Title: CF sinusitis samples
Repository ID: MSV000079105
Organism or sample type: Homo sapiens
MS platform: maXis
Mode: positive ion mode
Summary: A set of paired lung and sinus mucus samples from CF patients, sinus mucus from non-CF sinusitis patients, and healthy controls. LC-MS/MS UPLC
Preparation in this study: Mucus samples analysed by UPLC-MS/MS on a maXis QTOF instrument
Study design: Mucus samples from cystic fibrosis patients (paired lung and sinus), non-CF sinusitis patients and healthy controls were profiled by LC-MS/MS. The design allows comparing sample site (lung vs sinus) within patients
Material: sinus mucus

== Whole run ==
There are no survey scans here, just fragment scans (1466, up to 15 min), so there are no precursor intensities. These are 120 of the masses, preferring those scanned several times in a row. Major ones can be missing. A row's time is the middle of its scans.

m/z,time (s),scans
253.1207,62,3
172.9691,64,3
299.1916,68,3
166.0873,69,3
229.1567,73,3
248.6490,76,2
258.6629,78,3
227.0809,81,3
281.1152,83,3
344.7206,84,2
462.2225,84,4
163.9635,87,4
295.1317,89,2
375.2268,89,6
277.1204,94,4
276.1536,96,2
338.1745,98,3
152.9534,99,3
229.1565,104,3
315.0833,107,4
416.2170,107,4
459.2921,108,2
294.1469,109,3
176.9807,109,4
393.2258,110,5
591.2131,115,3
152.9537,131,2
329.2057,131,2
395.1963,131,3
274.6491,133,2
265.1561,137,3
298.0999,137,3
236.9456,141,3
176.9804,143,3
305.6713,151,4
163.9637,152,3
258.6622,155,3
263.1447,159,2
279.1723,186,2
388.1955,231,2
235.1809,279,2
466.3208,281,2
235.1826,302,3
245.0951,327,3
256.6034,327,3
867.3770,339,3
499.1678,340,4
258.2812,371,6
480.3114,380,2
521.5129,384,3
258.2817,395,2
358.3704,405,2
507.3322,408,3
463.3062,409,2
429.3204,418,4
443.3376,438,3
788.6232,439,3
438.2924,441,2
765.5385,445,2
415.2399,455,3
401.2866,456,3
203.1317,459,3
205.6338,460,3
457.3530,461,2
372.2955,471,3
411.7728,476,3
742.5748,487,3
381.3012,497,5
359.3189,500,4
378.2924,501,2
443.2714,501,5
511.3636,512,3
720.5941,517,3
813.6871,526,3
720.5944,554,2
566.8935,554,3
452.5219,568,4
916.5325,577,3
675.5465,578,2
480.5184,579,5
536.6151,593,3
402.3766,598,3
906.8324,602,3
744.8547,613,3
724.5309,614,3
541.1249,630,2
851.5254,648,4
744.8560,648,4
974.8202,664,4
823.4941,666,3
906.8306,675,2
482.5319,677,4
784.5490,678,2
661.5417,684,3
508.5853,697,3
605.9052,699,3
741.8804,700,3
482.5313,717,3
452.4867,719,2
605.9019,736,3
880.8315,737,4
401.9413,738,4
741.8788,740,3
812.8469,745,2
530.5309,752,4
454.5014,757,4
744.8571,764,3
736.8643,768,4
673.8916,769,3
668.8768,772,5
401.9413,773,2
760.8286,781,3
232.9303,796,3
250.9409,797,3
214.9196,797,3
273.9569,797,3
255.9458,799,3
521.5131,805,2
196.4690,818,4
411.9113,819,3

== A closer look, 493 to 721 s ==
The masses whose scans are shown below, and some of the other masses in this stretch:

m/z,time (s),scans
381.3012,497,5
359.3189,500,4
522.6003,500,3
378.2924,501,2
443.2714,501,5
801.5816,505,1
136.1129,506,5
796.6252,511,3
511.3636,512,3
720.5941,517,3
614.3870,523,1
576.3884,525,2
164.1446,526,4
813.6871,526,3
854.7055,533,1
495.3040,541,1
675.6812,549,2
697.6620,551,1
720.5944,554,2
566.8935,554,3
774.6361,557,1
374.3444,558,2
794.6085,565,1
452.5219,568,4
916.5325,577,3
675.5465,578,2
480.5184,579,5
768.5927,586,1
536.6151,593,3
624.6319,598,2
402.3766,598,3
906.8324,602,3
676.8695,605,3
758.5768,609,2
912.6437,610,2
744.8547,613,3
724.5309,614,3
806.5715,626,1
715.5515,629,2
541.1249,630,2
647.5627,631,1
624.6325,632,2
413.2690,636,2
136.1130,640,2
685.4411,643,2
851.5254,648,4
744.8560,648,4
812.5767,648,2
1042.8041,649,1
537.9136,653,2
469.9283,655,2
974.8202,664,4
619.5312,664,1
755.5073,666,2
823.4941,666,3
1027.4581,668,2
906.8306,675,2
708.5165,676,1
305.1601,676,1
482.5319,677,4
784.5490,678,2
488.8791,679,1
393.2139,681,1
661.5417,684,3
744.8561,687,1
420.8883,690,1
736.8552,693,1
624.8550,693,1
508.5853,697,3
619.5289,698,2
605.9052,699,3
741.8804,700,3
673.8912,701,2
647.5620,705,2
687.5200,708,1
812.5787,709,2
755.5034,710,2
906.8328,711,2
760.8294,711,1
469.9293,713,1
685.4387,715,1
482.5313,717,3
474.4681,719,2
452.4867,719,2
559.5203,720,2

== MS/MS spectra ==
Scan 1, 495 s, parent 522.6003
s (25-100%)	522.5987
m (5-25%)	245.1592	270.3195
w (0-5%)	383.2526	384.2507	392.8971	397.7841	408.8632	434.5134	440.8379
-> Tentative composition C36H76N+. A better scan would help confirm this.

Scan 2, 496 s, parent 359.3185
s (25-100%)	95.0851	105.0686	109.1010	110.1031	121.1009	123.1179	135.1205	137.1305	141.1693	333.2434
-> The ion is C21H43O4+. Some main peaks are unassigned, so the spectrum may be mixed.

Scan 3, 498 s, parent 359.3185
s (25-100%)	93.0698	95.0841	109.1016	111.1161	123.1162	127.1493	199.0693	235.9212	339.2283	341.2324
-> Tentative composition C21H43O4+. Some main peaks are unassigned, so the spectrum may be mixed.

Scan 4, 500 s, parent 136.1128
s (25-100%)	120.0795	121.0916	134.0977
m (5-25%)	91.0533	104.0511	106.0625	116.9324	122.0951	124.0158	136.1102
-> The ion is C9H14N+. A better scan would help confirm this. Some main peaks are unassigned, so the spectrum may be mixed.

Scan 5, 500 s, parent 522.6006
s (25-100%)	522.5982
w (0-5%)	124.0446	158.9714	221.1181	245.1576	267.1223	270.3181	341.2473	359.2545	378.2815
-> Tentative composition C36H76N+.

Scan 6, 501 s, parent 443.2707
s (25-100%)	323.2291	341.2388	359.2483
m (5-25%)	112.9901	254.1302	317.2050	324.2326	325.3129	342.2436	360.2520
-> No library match. Formula candidates: C21H39N4O4S+ 0.09.

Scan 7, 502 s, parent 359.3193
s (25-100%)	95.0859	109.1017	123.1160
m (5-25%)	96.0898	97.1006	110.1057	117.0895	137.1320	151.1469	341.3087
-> The ion is C21H43O4+. Estimated probability 0.98.
Peak assignments:
341.3087 C21H41O3+ (H2O lost)
109.1017 C8H13+
95.0859 C7H11+

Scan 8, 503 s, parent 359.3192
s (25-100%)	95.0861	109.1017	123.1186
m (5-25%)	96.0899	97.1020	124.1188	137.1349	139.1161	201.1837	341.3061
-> The ion is C21H43O4+. Estimated probability 0.98.
Peak assignments:
341.3061 C21H41O3+ (H2O lost)
109.1017 C8H13+
97.1020 C7H13+
95.0861 C7H11+

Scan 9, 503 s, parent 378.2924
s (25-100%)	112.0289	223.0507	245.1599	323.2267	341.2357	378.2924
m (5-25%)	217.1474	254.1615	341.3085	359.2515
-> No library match. No formula scored well.

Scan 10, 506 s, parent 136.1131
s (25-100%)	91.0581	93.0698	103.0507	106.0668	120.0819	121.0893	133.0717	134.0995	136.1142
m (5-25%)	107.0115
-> The ion is C9H14N+. A better scan would help confirm this.

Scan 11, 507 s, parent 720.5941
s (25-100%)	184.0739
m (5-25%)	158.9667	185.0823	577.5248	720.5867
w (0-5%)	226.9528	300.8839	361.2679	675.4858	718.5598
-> Likely the lipid PC O-32:0 (C40H82NO7P, [M+H]+). Estimated probability 0.74.
Peak assignments:
720.5867 precursor
577.5248 C37H69O4+
185.0823 C9H13O4+
184.0739 C5H15NO4P+

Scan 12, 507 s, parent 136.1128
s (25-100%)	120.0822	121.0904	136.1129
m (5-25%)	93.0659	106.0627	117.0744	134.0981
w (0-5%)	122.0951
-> The ion is C9H14N+. A better scan would help confirm this. Some main peaks are unassigned, so the spectrum may be mixed.

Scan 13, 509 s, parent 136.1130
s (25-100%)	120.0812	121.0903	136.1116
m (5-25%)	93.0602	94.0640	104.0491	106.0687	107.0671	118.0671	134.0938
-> The ion is C9H14N+. A better scan would help confirm this. Some main peaks are unassigned, so the spectrum may be mixed.

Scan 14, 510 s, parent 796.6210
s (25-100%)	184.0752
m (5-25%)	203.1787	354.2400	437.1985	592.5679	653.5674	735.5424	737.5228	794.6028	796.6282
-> Tentative composition C44H88NNaO7P+. Another ion of the same compound would help confirm this. Estimated probability 0.72.

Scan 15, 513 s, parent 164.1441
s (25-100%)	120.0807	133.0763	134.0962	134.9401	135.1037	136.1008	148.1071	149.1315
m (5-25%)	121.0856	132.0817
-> The ion is C11H18N+. A better scan would help confirm this.

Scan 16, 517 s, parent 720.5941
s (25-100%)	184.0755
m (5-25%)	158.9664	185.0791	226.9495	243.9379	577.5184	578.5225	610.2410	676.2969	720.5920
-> Lipid: PC O-32:0 (C40H82NO7P, [M+H]+). Sum composition; the individual chains are not resolved.

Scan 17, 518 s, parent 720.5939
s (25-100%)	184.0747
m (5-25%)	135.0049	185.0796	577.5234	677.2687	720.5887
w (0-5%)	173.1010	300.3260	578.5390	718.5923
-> Level 3: PC O-32:0 | C40H82NO7P | [M+H]+. Only the total of carbons and double bonds is known.
Peak assignments:
720.5887 precursor
577.5234 C37H69O4+
300.3260 C19H42NO+
184.0747 C5H15NO4P+

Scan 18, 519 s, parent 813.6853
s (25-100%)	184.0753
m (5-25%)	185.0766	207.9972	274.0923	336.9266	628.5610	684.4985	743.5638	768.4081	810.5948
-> Likely formula C47H93N2O6P ([M+H]+, ion C47H94N2O6P+). A better scan would help confirm this. Estimated probability 0.72.
Peak assignments:
184.0753 C5H15NO4P+

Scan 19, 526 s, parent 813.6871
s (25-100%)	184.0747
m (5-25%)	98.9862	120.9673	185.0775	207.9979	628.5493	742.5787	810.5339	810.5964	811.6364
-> Likely the lipid SM 42:2;O2 (C47H93N2O6P, [M+H]+). Estimated probability 0.74.
Peak assignments:
628.5493 C37H75NO4P+
184.0747 C5H15NO4P+

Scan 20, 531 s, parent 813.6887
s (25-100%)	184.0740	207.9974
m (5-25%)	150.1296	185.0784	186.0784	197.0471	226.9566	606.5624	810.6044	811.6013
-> sphingomyelin; SM 42:2;O2; C47H93N2O6P; [M+H]+. Only the total of carbons and double bonds is known.
Peak assignments:
606.5624 C35H77NO4P+
184.0740 C5H15NO4P+

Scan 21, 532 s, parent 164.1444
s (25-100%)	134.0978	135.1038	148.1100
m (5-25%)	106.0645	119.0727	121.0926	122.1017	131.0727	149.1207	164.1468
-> The ion is C11H18N+. A better scan would help confirm this.

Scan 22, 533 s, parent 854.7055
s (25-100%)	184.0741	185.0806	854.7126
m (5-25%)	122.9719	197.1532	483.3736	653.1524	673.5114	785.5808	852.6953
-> ether phosphatidylcholine; PC O-42:3; C50H96NO7P; [M+H]+.
Peak assignments:
854.7126 precursor
184.0741 C5H15NO4P+

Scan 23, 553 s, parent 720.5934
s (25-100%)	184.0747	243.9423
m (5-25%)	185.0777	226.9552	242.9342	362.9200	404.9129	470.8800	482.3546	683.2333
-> ether phosphatidylcholine; PC O-32:0; C40H82NO7P; [M+H]+. Sum composition; the individual chains are not resolved.
Peak assignments:
184.0747 C5H15NO4P+

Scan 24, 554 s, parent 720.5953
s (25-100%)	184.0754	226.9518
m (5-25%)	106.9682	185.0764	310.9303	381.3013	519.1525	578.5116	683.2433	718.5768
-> Lipid: PC O-32:0 (C40H82NO7P, [M+H]+). Sum composition; the individual chains are not resolved.
Peak assignments:
381.3013 C23H41O4+

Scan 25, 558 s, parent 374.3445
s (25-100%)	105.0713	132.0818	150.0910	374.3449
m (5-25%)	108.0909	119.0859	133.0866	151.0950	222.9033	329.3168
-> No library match. No formula scored well.

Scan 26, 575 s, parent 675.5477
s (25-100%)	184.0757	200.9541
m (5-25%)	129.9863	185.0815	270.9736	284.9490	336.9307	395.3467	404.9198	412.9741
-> Lipid: SM 32:1;O2 (C37H75N2O6P, [M+H]+). Only the total of carbons and double bonds is known.
Peak assignments:
184.0757 C12H10NO+

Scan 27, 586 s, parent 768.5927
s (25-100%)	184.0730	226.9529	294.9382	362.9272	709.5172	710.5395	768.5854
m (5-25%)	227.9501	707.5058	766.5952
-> Tentative composition C44H83NO7P+. A better scan would help confirm this. Some main peaks are unassigned, so the spectrum may be mixed.

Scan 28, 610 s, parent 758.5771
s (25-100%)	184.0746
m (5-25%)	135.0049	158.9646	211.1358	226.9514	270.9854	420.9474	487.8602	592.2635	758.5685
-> [M+H]+ of PC 34:2, C42H80NO8P (rule-based lipid annotation).
Peak assignments:
758.5685 precursor
184.0746 C5H15NO4P+

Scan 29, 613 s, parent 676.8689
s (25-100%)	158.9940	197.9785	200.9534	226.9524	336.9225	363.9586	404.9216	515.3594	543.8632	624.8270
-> Reads as inorganic or metal-containing ion. Estimated probability 0.65.

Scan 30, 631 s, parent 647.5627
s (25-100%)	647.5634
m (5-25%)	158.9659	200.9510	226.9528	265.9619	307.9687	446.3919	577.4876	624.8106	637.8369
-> Reads as inorganic or metal-containing ion. Estimated probability 0.65.

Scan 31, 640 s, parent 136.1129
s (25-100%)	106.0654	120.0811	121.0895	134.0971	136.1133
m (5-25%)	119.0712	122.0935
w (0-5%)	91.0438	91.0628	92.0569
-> The ion is C9H14N+. Estimated probability 1.00. Likely class: Pyridines and derivatives.
Peak assignments:
136.1133 precursor
121.0895 C8H11N+•
120.0811 C8H10N+ (CH4 lost)
106.0654 C7H8N+ (C2H6 lost)

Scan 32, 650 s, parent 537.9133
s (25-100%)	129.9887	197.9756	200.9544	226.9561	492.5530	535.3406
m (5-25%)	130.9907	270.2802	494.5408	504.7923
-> Reads as inorganic or metal-containing ion. Estimated probability 0.65.

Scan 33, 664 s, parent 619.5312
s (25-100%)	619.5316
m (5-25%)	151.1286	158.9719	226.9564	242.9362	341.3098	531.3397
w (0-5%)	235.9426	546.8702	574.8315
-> Reads as inorganic or metal-containing ion. Estimated probability 0.65.

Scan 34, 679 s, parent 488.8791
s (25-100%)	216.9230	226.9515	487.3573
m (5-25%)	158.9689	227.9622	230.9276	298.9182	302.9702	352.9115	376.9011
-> Reads as inorganic or metal-containing ion. Estimated probability 0.65.

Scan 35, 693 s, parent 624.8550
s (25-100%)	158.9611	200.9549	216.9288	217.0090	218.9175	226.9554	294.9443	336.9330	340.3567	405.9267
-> Reads as inorganic or metal-containing ion. Estimated probability 0.65.

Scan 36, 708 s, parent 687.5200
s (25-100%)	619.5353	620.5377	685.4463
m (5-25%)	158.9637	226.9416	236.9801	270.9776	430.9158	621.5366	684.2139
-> Reads as inorganic or metal-containing ion. Estimated probability 0.65.

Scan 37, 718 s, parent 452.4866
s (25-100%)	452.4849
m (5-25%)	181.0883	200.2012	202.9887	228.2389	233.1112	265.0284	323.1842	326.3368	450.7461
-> Tentative composition C30H62NO+.

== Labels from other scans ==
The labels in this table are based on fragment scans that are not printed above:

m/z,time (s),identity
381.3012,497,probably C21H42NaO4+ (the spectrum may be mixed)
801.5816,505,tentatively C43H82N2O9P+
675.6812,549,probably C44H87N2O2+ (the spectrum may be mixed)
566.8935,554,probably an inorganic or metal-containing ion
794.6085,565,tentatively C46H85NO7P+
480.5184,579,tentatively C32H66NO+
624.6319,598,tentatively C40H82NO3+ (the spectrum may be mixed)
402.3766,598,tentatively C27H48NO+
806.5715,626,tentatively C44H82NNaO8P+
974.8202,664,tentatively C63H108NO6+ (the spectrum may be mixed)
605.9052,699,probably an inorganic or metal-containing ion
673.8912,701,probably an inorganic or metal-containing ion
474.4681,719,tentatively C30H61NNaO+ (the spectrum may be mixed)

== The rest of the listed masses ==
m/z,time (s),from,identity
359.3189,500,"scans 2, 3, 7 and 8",probably C21H43O4+ (the spectrum may be mixed)
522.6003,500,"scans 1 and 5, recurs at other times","tentatively C36H76N+ (perhaps background, or a peak's tail)"
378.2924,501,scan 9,unknown
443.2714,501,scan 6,unknown
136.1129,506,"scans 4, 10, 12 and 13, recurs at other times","probably C9H14N+ (the spectrum may be mixed) (perhaps background, or a peak's tail)"
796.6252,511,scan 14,tentatively C44H88NNaO7P+
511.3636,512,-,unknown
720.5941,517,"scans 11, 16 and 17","likely PC O-32:0, C40H82NO7P [M+H]+"
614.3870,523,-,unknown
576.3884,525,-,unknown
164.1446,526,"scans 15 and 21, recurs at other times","probably C11H18N+ (perhaps background, or a peak's tail)"
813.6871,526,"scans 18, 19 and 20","likely SM 42:2;O2, C47H93N2O6P [M+H]+"
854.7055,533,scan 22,"PC O-42:3, C50H96NO7P [M+H]+"
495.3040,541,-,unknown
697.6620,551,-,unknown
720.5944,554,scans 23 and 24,"PC O-32:0, C40H82NO7P [M+H]+"
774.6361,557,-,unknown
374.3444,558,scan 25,unknown
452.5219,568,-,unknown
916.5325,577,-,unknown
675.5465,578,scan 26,"SM 32:1;O2, C37H75N2O6P [M+H]+"
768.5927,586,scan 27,tentatively C44H83NO7P+ (the spectrum may be mixed)
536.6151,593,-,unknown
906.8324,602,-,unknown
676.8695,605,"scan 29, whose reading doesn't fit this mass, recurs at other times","unknown (perhaps background, or a peak's tail)"
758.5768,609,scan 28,"PC 34:2, C42H80NO8P [M+H]+"
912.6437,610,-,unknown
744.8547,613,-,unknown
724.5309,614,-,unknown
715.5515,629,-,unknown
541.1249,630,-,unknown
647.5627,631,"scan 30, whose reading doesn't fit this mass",unknown
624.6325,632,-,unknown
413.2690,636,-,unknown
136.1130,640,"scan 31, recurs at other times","C9H14N+ (perhaps background, or a peak's tail)"
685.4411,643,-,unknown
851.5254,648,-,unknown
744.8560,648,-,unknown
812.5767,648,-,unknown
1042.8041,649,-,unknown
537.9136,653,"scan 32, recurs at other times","probably an inorganic or metal-containing ion (perhaps background, or a peak's tail)"
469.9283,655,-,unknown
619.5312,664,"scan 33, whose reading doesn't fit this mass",unknown
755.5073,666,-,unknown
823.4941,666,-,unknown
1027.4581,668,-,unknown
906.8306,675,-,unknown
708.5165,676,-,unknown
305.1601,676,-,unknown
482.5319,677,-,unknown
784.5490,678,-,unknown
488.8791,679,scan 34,probably an inorganic or metal-containing ion
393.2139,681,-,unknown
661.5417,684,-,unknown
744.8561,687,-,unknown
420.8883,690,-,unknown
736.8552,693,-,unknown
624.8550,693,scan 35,probably an inorganic or metal-containing ion
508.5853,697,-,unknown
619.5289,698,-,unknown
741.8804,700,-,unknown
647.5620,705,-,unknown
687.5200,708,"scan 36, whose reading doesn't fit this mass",unknown
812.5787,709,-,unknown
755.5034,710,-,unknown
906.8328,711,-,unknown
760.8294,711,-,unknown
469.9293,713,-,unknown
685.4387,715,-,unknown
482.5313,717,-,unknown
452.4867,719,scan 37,tentatively C30H62NO+
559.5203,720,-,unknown